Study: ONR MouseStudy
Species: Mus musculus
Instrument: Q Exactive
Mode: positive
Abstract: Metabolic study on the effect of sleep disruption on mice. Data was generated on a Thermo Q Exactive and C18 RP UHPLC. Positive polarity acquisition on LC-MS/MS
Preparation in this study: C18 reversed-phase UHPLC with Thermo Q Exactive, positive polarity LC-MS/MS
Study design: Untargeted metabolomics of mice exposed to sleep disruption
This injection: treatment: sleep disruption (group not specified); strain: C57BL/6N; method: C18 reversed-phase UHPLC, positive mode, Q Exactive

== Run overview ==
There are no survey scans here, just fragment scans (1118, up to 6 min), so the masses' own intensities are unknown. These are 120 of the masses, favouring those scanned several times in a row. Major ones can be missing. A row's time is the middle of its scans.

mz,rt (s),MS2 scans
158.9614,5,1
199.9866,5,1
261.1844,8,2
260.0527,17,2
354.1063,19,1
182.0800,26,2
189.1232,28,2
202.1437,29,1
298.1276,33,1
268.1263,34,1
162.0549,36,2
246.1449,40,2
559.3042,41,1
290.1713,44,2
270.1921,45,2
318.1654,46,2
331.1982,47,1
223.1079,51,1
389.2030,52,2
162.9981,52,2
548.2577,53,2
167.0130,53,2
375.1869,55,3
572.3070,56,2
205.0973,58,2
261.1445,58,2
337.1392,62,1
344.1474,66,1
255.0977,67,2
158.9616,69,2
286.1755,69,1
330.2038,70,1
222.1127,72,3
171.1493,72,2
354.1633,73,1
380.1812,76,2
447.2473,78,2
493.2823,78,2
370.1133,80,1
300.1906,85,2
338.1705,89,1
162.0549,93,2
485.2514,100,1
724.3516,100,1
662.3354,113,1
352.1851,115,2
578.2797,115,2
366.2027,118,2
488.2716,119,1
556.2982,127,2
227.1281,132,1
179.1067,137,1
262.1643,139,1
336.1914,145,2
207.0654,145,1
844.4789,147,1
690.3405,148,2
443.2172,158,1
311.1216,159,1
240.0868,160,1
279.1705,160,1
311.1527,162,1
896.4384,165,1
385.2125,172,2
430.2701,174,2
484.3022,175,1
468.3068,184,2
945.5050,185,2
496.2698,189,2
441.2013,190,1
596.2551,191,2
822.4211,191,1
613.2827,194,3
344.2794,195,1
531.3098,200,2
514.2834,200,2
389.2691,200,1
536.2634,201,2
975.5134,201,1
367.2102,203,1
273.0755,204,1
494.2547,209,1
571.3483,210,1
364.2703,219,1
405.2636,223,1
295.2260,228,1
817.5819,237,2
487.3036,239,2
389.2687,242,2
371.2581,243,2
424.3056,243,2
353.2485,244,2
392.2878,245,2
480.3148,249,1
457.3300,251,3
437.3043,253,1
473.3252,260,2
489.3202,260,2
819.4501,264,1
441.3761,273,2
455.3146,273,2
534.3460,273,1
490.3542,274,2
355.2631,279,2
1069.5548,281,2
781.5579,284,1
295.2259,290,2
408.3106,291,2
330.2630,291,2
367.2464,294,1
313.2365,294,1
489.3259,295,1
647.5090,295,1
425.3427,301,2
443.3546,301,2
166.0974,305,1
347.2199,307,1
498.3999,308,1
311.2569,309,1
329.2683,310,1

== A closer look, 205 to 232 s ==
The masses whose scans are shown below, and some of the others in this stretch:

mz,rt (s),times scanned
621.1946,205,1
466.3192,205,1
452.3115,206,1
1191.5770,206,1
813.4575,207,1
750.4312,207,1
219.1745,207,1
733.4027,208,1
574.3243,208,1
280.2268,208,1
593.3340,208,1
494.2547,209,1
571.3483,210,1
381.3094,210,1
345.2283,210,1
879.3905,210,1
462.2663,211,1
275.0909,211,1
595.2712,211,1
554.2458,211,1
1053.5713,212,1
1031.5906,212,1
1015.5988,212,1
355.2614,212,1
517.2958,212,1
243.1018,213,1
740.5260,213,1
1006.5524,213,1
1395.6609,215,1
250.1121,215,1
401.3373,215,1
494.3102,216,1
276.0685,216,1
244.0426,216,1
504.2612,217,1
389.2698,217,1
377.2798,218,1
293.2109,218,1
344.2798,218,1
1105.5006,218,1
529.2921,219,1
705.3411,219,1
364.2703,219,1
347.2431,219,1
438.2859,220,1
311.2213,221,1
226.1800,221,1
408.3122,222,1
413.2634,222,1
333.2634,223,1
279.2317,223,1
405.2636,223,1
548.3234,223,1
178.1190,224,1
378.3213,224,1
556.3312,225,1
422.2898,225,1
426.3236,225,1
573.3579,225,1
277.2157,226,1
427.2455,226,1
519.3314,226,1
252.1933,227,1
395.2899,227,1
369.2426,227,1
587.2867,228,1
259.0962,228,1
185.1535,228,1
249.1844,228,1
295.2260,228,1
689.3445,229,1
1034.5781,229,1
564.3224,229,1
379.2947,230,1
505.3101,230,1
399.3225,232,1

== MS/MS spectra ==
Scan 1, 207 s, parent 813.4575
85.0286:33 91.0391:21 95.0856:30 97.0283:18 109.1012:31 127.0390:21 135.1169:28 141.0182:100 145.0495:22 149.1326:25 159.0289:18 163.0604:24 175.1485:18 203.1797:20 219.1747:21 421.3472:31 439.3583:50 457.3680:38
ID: Small ions: 149.1326 C11H17+, 135.1169 C10H15+, 127.0390 C6H7O3+, 109.1012 C8H13+, 95.0856 C7H11+, 91.0391 C3H7O3+, 85.0286 C4H5O2+.

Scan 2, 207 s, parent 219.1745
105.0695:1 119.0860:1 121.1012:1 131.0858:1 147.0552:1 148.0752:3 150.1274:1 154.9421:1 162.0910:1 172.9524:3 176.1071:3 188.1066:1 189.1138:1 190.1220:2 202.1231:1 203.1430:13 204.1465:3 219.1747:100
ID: The ion is C15H23O+.

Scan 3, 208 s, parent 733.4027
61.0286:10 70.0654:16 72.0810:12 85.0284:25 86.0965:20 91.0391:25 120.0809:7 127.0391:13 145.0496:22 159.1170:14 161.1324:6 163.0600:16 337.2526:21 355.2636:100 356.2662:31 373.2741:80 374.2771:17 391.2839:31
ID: Small ions: 161.1324 C12H17+, 159.1170 C12H15+, 127.0391 C6H7O3+, 120.0809 C8H10N+, 91.0391 C3H7O3+, 86.0965 C5H12N+, 85.0284 C4H5O2+, 72.0810 C4H10N+, 70.0654 C4H8N+, 61.0286 C2H5O2+. Often a marker: 86.0965 (leucine or isoleucine immonium), 70.0654 (proline immonium); isomers are possible.

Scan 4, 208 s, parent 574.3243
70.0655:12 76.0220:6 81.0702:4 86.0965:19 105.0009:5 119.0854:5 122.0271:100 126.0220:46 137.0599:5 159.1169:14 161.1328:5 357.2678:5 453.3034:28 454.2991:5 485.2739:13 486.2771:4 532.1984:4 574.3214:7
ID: Small ions: 159.1169 C12H15+, 86.0965 C5H12N+, 70.0655 C4H8N+. Often a marker: 86.0965 (leucine or isoleucine immonium); isomers are possible.

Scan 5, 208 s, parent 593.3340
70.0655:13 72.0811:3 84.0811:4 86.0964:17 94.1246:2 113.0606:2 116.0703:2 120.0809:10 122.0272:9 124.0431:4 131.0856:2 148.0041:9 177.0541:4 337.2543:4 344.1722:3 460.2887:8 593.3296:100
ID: Small ions: 131.0856 C10H11+, 120.0809 C8H10N+, 116.0703 C5H10NO2+, 113.0606 C6H9O2+, 86.0964 C5H12N+, 84.0811 C5H10N+, 72.0811 C4H10N+, 70.0655 C4H8N+. Often a marker: 120.0809 (phenylalanine immonium), 86.0964 (leucine or isoleucine immonium), 84.0811 (lysine or pipecolate immonium); isomers are possible.

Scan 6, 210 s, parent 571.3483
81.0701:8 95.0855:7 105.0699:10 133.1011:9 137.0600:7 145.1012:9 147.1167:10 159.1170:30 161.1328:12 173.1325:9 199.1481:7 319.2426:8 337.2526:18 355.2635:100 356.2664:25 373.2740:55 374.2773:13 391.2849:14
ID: C30H51O10+; most likely C30H50O10 as [M+H]+. No structure assigned. Much of the strong signal is not assigned to this ion.

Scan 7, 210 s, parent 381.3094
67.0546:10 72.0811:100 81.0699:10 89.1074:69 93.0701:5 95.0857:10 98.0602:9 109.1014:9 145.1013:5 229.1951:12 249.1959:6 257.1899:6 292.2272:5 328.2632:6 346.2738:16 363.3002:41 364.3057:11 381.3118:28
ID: C22H41N2O3+; most likely C22H40N2O3 as [M+H]+. No structure assigned. Confidence 0.81.
Peak formulas, by exact mass:
  381.3118 C22H41N2O3+ precursor
  363.3002 C22H39N2O2+ (H2O lost)
  346.2738 C22H36NO2+ (H2O + NH3 lost)
  328.2632 C22H34NO+ (2 H2O + NH3 lost)
  292.2272 C18H30NO2+ (C4H11NO lost)
  249.1959 C15H25N2O+ (C7H16O2 lost)
  145.1013 C11H13+
  109.1014 C8H13+
  98.0602 C5H8NO+
  95.0857 C7H11+
  93.0701 C7H9+
  89.1074 C4H13N2+
  81.0699 C6H9+
  72.0811 C4H10N+
  67.0546 C5H7+
Candidates for C22H40N2O3 [M+H]+, with the chance of each:
  CCCCCC(O)C=CC1CCC(=O)C1CCCCC(=O)NCCCCN (in silico) (11%)
  something else (89%)

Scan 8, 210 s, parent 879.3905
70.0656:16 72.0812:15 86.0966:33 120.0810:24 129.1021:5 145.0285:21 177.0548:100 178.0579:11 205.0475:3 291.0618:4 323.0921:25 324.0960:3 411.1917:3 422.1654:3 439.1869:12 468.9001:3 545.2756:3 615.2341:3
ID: Small ions: 120.0810 C8H10N+, 86.0966 C5H12N+, 72.0812 C4H10N+, 70.0656 C4H8N+. Often a marker: 120.0810 (phenylalanine immonium), 86.0966 (leucine or isoleucine immonium), 70.0656 (proline immonium); isomers are possible.

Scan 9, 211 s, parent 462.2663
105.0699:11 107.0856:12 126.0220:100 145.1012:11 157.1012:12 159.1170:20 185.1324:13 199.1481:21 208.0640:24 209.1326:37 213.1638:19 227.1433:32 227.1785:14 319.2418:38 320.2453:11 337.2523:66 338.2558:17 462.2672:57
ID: Best ion formula, uncertain: C26H40NO4S+. Confidence 0.64.
Peak formulas, by exact mass:
  462.2672 C26H40NO4S+ precursor
  337.2523 C24H33O+ (C2H7NO3S lost)
  319.2418 C24H31+
  227.1785 C17H23+
  227.1433 C16H19O+
  213.1638 C16H21+
  209.1326 C16H17+
  208.0640 C7H14NO4S+
  199.1481 C15H19+
  185.1324 C14H17+
  159.1170 C12H15+
  157.1012 C12H13+
  145.1012 C11H13+
  126.0220 C2H8NO3S+
  107.0856 C8H11+
  105.0699 C8H9+

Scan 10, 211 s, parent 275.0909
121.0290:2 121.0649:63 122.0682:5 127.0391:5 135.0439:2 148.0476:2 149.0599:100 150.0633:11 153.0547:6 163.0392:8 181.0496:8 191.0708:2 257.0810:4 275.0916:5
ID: C15H15O5+; most likely C15H14O5 as [M+H]+. No structure assigned. Confidence 0.99. Likely class: Stilbenes.
Peak formulas, by exact mass:
  275.0916 C15H15O5+ precursor
  181.0496 C9H9O4+ (C6H6O lost)
  163.0392 C9H7O3+ (C6H8O2 lost)
  153.0547 C8H9O3+ (C7H6O2 lost)
  149.0599 C9H9O2+ (C6H6O3 lost)
  127.0391 C6H7O3+ (C9H8O2 lost)
  121.0649 C8H9O+ (C7H6O4 lost)
Candidates for C15H14O5 [M+H]+, with the chance of each:
  6'-Hydroxy-O-desmethylangolensin, CC(C(=O)c1c(O)cc(O)cc1O)c1ccc(O)cc1 (27%)
  3'-Hydroxy-O-desmethylangolensin, CC(C(=O)c1ccc(O)c(O)c1O)c1ccc(O)cc1 (17%)
  5'-Hydroxy-O-desmethylangolensin, CC(C(=O)c1cc(O)c(O)cc1O)c1ccc(O)cc1 (14%)
  2,5-dihydroxy-4-[1-(4-hydroxyphenyl)ethyl]benzoic acid, CC(c1ccc(O)cc1)c1cc(O)c(C(=O)O)cc1O (4%)
  something else (38%)

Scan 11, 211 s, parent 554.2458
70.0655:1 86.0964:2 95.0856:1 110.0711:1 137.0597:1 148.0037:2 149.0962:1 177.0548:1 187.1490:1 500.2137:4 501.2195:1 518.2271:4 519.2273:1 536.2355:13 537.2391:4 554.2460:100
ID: Candidate ion formulas, none certain: C23H40NO14+, score 0.75. If right, neutral C23H39NO14, [M+H]+. Under C23H40NO14+: fragments: 536.2355 C23H38NO13+, 500.2137 C23H34NO11+, 187.1490 C14H19+, 177.0548 C10H9O3+, 149.0962 C10H13O+, 137.0597 C8H9O2+, 95.0856 C7H11+, 86.0964 C5H12N+, 70.0655 C4H8N+. Mass differences fit H2O to 536.2355, 2 H2O to 518.2271, 3 H2O to 500.2137.

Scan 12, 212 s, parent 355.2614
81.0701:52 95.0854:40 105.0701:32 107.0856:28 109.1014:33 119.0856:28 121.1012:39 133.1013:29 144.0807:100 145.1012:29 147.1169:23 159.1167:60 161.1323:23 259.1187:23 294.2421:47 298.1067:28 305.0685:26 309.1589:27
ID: Small ions: 161.1323 C12H17+, 159.1167 C12H15+, 147.1169 C11H15+, 145.1012 C11H13+, 144.0807 C10H10N+, 133.1013 C10H13+, 121.1012 C9H13+, 119.0856 C9H11+, 109.1014 C8H13+, 107.0856 C8H11+, 105.0701 C8H9+, 95.0854 C7H11+, 81.0701 C6H9+.

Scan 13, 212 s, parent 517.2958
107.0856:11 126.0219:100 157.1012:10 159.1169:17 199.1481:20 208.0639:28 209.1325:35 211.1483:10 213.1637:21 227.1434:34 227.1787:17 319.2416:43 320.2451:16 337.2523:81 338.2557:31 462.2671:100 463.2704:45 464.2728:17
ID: Small ions: 159.1169 C12H15+, 157.1012 C12H13+, 107.0856 C8H11+.

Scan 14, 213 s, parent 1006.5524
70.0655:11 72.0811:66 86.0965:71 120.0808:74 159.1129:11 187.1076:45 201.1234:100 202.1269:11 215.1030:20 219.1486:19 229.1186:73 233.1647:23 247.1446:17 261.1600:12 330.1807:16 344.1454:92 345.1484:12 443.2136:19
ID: Best ion formula, uncertain: C49H82NO20+. What was isolated is the M+2 isotope of that ion.

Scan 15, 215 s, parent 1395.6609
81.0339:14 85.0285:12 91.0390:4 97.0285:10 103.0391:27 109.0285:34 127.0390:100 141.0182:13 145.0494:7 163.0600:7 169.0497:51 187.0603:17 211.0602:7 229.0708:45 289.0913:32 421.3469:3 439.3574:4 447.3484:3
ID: Small ions: 127.0390 C6H7O3+, 109.0285 C6H5O2+, 103.0391 C4H7O3+, 97.0285 C5H5O2+, 85.0285 C4H5O2+, 81.0339 C5H5O+.

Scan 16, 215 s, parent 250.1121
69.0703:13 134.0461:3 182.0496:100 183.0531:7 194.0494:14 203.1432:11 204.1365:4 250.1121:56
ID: Tentatively N-(3-methylbut-2-enyl)-2-methylsulfanyl-7H-purin-6-amine, CSc1nc(NCC=C(C)C)c2[nH]cnc2n1 (C11H15N5S, [M+H]+). Confidence 0.67. Likely class: Imidazopyrimidines.
Peak formulas, by exact mass:
  250.1121 C11H16N5S+ precursor
  194.0494 C7H8N5S+ (C4H8 lost)
  182.0496 C6H8N5S+ (C5H8 lost)
  69.0703 C5H9+ (C6H7N5S lost)
Candidates for C11H15N5S [M+H]+, with the chance of each:
  N-(3-methylbut-2-enyl)-2-methylsulfanyl-7H-purin-6-amine, CSc1nc(NCC=C(C)C)c2[nH]cnc2n1 (67%)
  something else (33%)

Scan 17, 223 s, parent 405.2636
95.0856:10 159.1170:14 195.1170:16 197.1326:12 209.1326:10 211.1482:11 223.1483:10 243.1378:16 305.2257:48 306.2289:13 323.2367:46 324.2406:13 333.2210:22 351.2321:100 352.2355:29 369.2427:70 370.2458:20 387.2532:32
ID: Neutral formula C24H36O5 ([M+H]+); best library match 3a-7,12-diketo-cholanic-acid, SMILES CC(CCC(=O)O)C1CCC2C3C(=O)CC4CC(O)CCC4(C)C3CC(=O)C12C. Class: Lipids and lipid-like molecules > Steroids and steroid derivatives.
Peak formulas, by exact mass:
  387.2532 C24H35O4+ (H2O lost)
  369.2427 C24H33O3+ (2 H2O lost)
  351.2321 C24H31O2+ (3 H2O lost)
  333.2210 C24H29O+
  323.2367 C23H31O+
  305.2257 C23H29+
  243.1378 C16H19O2+ (C8H18O3 lost)
  211.1482 C16H19+ (C8H18O5 lost)
  209.1326 C16H17+
  197.1326 C15H17+
  195.1170 C15H15+
  159.1170 C12H15+

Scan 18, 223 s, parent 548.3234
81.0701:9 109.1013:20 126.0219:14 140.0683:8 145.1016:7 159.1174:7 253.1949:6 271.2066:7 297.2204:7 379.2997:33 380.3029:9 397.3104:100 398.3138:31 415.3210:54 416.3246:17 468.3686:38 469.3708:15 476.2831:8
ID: Best ion formula, uncertain: C27H50NO8S+.

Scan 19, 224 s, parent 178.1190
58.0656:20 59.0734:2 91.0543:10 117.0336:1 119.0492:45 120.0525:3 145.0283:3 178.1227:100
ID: Small ions: 58.0656 C3H8N+.

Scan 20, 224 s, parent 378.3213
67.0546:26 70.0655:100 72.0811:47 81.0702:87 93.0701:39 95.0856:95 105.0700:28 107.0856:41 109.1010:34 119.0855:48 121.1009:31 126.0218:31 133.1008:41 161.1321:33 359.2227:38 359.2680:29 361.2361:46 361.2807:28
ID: Best ion formula, uncertain: C20H44NO5+. This spectrum alone may not be enough to confirm it. Confidence 0.58.
Peak formulas, by exact mass:
  161.1321 C12H17+
  133.1008 C10H13+
  121.1009 C9H13+
  119.0855 C9H11+
  109.1010 C8H13+
  107.0856 C8H11+
  105.0700 C8H9+
  95.0856 C7H11+
  93.0701 C7H9+
  81.0702 C6H9+
  67.0546 C5H7+

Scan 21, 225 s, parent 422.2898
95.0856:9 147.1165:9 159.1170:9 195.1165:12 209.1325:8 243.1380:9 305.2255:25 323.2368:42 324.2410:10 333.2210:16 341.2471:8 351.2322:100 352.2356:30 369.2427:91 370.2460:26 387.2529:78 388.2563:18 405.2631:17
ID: Comes out with scan 17, and the two masses fit one molecule, C24H36O5, as [M+H]+ there and [M+NH4]+ here. Tentatively 3a-7,12-diketo-cholanic-acid, CC(CCC(=O)O)C1CCC2C3C(=O)CC4CC(O)CCC4(C)C3CC(=O)C12C or a related isomer (C24H36O5, [M+NH4]+). Confidence 0.66. Likely class: Steroids and steroid derivatives.
Peak formulas, by exact mass:
  405.2631 C24H37O5+ (NH3 lost)
  387.2529 C24H35O4+ (H2O + NH3 lost)
  369.2427 C24H33O3+ (2 H2O + NH3 lost)
  351.2322 C24H31O2+
  341.2471 C23H33O2+
  333.2210 C24H29O+
  323.2368 C23H31O+
  305.2255 C23H29+
  209.1325 C16H17+
  195.1165 C15H15+
  159.1170 C12H15+
  147.1165 C11H15+
  95.0856 C7H11+
Candidates for C24H36O5 [M+NH4]+, with the chance of each:
  3a-7,12-diketo-cholanic-acid, CC(CCC(=O)O)C1CCC2C3C(=O)CC4CC(O)CCC4(C)C3CC(=O)C12C (34%)
  3alpha-Hydroxy-1,7-dioxo-5beta-cholan-24-oic Acid, CC(CCC(=O)O)C1CCC2C3C(=O)CC4CC(O)CC(=O)C4(C)C3CCC12C (5%)
  CC(CCC(=O)O)C1CCC2C3CC(=O)C4CC(=O)CCC4(C)C3CC(O)C12C (3%)
  something else (58%)

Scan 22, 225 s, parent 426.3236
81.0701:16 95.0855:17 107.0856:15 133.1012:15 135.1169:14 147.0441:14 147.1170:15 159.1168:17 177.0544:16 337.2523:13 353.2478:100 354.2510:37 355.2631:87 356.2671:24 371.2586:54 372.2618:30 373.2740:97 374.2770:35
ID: The ion is C24H44NO5+. Confidence 0.94. Likely class: Steroids and steroid derivatives. This scan alone may not settle the call.
Peak formulas, by exact mass:
  373.2740 C24H37O3+ (2 H2O + NH3 lost)
  355.2631 C24H35O2+
  337.2523 C24H33O+
  177.0544 C10H9O3+
  159.1168 C12H15+
  147.1170 C11H15+
  147.0441 C9H7O2+
  135.1169 C10H15+
  133.1012 C10H13+
  107.0856 C8H11+
  95.0855 C7H11+
  81.0701 C6H9+

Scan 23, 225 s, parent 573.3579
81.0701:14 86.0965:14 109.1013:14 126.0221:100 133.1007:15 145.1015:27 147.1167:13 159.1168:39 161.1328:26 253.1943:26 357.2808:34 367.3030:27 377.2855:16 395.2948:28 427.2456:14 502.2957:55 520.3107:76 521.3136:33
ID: C29H53N2O7S+; most likely C29H49NO7S as [M+NH4]+. No structure assigned. Confidence 0.89. Likely class: Steroids and steroid derivatives.
Peak formulas, by exact mass:
  520.3107 C29H46NO5S+ (2 H2O + NH3 lost)
  502.2957 C26H46O7S+•
  367.3030 C23H43OS+
  253.1943 C19H25+
  161.1328 C12H17+
  159.1168 C12H15+
  147.1167 C11H15+
  145.1015 C11H13+
  133.1007 C10H13+
  126.0221 C2H8NO3S+
  109.1013 C8H13+
  86.0965 C5H12N+
  81.0701 C6H9+

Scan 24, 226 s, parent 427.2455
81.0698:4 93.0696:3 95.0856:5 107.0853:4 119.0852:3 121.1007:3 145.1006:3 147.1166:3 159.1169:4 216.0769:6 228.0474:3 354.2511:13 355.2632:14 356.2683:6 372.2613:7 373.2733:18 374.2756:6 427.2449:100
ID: Appears at about the same time as scan 17, and the two masses fit one molecule, C24H36O5, as [M+H]+ there and [M+Na]+ here. So this ion is probably C24H36NaO5+.
Peak formulas, by exact mass:
  427.2449 C24H36NaO5+ precursor
  216.0769 C11H13NaO3+•
  159.1169 C12H15+
  147.1166 C11H15+
  145.1006 C11H13+
  121.1007 C9H13+
  119.0852 C9H11+
  107.0853 C8H11+
  95.0856 C7H11+
  93.0696 C7H9+
  81.0698 C6H9+

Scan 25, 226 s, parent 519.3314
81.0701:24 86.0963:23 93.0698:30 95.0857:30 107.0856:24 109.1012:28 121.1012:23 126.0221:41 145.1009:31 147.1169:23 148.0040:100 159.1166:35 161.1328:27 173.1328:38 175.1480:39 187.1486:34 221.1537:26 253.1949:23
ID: Small ions: 173.1328 C13H17+, 161.1328 C12H17+, 159.1166 C12H15+, 147.1169 C11H15+, 145.1009 C11H13+, 121.1012 C9H13+, 109.1012 C8H13+, 107.0856 C8H11+, 95.0857 C7H11+, 93.0698 C7H9+, 86.0963 C5H12N+, 81.0701 C6H9+. Often a marker: 86.0963 (leucine or isoleucine immonium); isomers are possible.

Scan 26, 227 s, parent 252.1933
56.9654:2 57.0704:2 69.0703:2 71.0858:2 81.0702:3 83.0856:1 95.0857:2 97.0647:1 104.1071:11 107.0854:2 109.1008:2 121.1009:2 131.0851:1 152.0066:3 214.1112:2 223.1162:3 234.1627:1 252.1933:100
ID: C13H27NNaO2+; most likely C13H27NO2 as [M+Na]+. No structure assigned. Confidence 0.76. Likely class: Fatty Acyls. Another ion of the same compound would help confirm this.
Peak formulas, by exact mass:
  252.1933 C13H27NNaO2+ precursor
  121.1009 C9H13+
  109.1008 C8H13+
  107.0854 C8H11+
  104.1071 C5H14NO+ (C8H13NaO lost)
  97.0647 C6H9O+
  95.0857 C7H11+
  83.0856 C6H11+ (C7H16NNaO2 lost)
  81.0702 C6H9+
  71.0858 C5H11+ (C8H16NNaO2 lost)
  69.0703 C5H9+ (C8H18NNaO2 lost)
  57.0704 C4H9+ (C9H18NNaO2 lost)

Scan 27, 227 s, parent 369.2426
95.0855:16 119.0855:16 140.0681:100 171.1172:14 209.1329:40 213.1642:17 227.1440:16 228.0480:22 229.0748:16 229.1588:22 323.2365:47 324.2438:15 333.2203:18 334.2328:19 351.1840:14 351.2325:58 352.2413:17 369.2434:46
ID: Elutes with scan 17, and the two masses fit one molecule, C24H36O5, as [M+H]+ there and [M+H-2H2O]+ here. So this ion is probably C24H33O3+.
Peak formulas, by exact mass:
  369.2434 C24H33O3+ precursor
  352.2413 C24H32O2+•
  351.2325 C24H31O2+ (H2O lost)
  333.2203 C24H29O+ (2 H2O lost)
  324.2438 C23H32O+•
  323.2365 C23H31O+ (CH2O2 lost)
  229.1588 C16H21O+ (C8H12O2 lost)
  227.1440 C16H19O+ (C8H14O2 lost)
  213.1642 C16H21+ (C8H12O3 lost)
  209.1329 C16H17+ (C8H16O3 lost)
  171.1172 C13H15+ (C11H18O3 lost)
  119.0855 C9H11+
  95.0855 C7H11+

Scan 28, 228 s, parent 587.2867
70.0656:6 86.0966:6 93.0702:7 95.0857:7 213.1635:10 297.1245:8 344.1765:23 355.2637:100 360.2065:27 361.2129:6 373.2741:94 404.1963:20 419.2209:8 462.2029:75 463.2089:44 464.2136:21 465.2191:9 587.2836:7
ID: C33H39N4O6+; most likely C33H38N4O6 as [M+H]+. No structure assigned.

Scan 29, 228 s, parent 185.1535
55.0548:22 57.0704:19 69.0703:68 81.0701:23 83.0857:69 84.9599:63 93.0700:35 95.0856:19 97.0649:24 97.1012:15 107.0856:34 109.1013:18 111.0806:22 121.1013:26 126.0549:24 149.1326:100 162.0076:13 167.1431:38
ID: Likely delta-Undecalactone, CCCCCCC1CCCC(=O)O1 or a close isomer (C11H20O2, [M+H]+). Confidence 0.79.
Peak formulas, by exact mass:
  167.1431 C11H19O+ (H2O lost)
  149.1326 C11H17+ (2 H2O lost)
  121.1013 C9H13+
  111.0806 C7H11O+ (C4H10O lost)
  109.1013 C8H13+ (C3H8O2 lost)
  107.0856 C8H11+
  97.1012 C7H13+ (C4H8O2 lost)
  97.0649 C6H9O+ (C5H12O lost)
  95.0856 C7H11+ (C4H10O2 lost)
  93.0700 C7H9+
  83.0857 C6H11+ (C5H10O2 lost)
  81.0701 C6H9+ (C5H12O2 lost)
  69.0703 C5H9+ (C6H12O2 lost)
  57.0704 C4H9+ (C7H12O2 lost)
  55.0548 C4H7+ (C7H14O2 lost)
Candidates, with the chance of each:
  delta-Undecalactone, CCCCCCC1CCCC(=O)O1 as [M+H]+ (31%)
  11-hydroxyundecanoic acid, O=C(O)CCCCCCCCCCO as [M+H-H2O]+ (6%)
  CCCCCCC1(C)CCC(=O)O1 as [M+H]+ (4%)
  something else (59%)

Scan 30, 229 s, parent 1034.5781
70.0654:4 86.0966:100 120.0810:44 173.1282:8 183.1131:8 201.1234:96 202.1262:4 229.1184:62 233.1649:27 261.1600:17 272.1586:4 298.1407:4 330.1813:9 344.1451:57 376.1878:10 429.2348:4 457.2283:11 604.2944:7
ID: Best ion formula, uncertain: C49H80N9O15+. Confidence 0.59.
Peak formulas, by exact mass:
  330.1813 C18H24N3O3+
  261.1600 C15H21N2O2+
  233.1649 C14H21N2O+
  229.1184 C10H17N2O4+
  201.1234 C9H17N2O3+
  183.1131 C9H15N2O2+
  173.1282 C8H17N2O2+
  120.0810 C8H10N+
  86.0966 C5H12N+
  70.0654 C4H8N+

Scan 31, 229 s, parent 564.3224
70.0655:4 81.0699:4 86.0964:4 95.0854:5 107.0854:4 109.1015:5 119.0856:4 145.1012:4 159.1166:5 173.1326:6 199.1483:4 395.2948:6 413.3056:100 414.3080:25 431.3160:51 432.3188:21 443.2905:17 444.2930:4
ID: C27H50NO9S+; most likely C27H46O9S as [M+NH4]+. No structure assigned.

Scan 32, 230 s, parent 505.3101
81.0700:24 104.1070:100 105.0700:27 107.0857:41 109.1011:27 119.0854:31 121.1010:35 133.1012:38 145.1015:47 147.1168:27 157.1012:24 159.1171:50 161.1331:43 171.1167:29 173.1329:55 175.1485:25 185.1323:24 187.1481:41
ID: Candidate ion formulas, none certain: C24H45N2O9+, score 0.35. Small ions: 173.1329 C13H17+, 171.1167 C13H15+, 161.1331 C12H17+, 159.1171 C12H15+, 157.1012 C12H13+, 147.1168 C11H15+, 145.1015 C11H13+, 133.1012 C10H13+, 121.1010 C9H13+, 119.0854 C9H11+, 109.1011 C8H13+, 107.0857 C8H11+, 105.0700 C8H9+, 104.1070 C5H14NO+, 81.0700 C6H9+. Often a marker: 104.1070 (choline); isomers are possible.

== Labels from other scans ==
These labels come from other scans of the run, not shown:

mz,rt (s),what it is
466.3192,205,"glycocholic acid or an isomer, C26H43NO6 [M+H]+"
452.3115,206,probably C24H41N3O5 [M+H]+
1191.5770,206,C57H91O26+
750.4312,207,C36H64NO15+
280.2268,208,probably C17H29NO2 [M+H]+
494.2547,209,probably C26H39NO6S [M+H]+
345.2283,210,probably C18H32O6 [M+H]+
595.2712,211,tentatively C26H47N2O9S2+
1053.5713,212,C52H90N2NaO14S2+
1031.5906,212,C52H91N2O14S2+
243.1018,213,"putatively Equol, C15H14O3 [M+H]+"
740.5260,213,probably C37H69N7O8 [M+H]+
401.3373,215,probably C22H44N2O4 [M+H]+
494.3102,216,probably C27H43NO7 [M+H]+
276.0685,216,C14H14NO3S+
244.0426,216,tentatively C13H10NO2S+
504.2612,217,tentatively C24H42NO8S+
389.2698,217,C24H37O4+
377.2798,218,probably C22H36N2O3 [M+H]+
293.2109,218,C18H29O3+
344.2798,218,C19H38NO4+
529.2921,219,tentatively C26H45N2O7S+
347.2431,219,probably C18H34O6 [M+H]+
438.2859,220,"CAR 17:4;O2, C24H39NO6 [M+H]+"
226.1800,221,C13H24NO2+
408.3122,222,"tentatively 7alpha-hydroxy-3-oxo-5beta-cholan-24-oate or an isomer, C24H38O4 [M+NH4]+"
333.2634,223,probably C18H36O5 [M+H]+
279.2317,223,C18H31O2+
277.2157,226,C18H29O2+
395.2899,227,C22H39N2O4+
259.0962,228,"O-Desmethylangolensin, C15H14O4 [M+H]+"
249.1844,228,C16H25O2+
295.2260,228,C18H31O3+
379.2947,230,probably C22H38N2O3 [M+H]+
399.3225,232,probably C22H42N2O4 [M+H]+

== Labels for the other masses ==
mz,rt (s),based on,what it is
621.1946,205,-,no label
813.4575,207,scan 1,no label
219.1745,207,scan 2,probably C15H23O+
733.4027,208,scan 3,no label
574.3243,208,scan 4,no label
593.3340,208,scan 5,no label
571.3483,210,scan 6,probably C30H50O10 [M+H]+ (the spectrum may be mixed)
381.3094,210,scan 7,probably C22H40N2O3 [M+H]+
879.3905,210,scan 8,no label
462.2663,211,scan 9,tentatively C26H40NO4S+
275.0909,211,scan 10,probably C15H14O5 [M+H]+
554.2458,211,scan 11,no label
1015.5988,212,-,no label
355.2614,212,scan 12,no label
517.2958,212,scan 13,no label
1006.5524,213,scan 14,perhaps an isotope peak of C49H82NO20+
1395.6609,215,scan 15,no label
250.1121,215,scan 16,"tentatively N-(3-methylbut-2-enyl)-2-methylsulfanyl-7H-purin-6-amine, C11H15N5S [M+H]+"
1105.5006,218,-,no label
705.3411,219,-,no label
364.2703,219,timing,probably [M+NH4]+ of the molecule that gives 347.2431 (C18H34O6)
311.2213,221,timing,probably [M+H-2H2O]+ of the molecule that gives 347.2431 (C18H34O6)
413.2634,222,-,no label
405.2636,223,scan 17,"putatively 3a-7,12-diketo-cholanic-acid, C24H36O5 [M+H]+"
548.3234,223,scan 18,tentatively C27H50NO8S+
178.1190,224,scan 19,no label
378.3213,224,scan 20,tentatively C20H44NO5+
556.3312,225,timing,probably [M+H]+ of the molecule that gives 573.3579 (C29H49NO7S)
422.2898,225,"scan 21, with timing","probably [M+NH4]+ of the molecule that gives 405.2636 (putatively 3a-7,12-diketo-cholanic-acid)"
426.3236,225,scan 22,probably C24H44NO5+
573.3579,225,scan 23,probably C29H49NO7S [M+NH4]+
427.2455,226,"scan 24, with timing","probably [M+Na]+ of the molecule that gives 405.2636 (putatively 3a-7,12-diketo-cholanic-acid)"
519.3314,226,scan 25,no label
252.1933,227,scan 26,probably C13H27NO2 [M+Na]+
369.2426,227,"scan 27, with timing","probably [M+H-2H2O]+ of the molecule that gives 405.2636 (putatively 3a-7,12-diketo-cholanic-acid)"
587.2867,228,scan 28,probably C33H38N4O6 [M+H]+
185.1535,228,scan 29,"likely delta-Undecalactone or an isomer, C11H20O2 [M+H]+"
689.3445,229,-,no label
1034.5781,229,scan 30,tentatively C49H80N9O15+
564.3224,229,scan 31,probably C27H46O9S [M+NH4]+
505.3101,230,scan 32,no label

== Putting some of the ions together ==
- At 219 s, 3 masses probably come from one molecule, C18H34O6: 347.2431 [M+H]+, 364.2703 [M+NH4]+ and 311.2213 [M+H-2H2O]+.
- At 223 s, 4 masses probably come from one molecule, putatively 3a-7,12-diketo-cholanic-acid (C24H36O5): 405.2636 [M+H]+, 427.2455 [M+Na]+, 422.2898 [M+NH4]+ and 369.2426 [M+H-2H2O]+.
- At 225 s, 2 masses probably come from one molecule, C29H49NO7S: 573.3579 [M+NH4]+ and 556.3312 [M+H]+.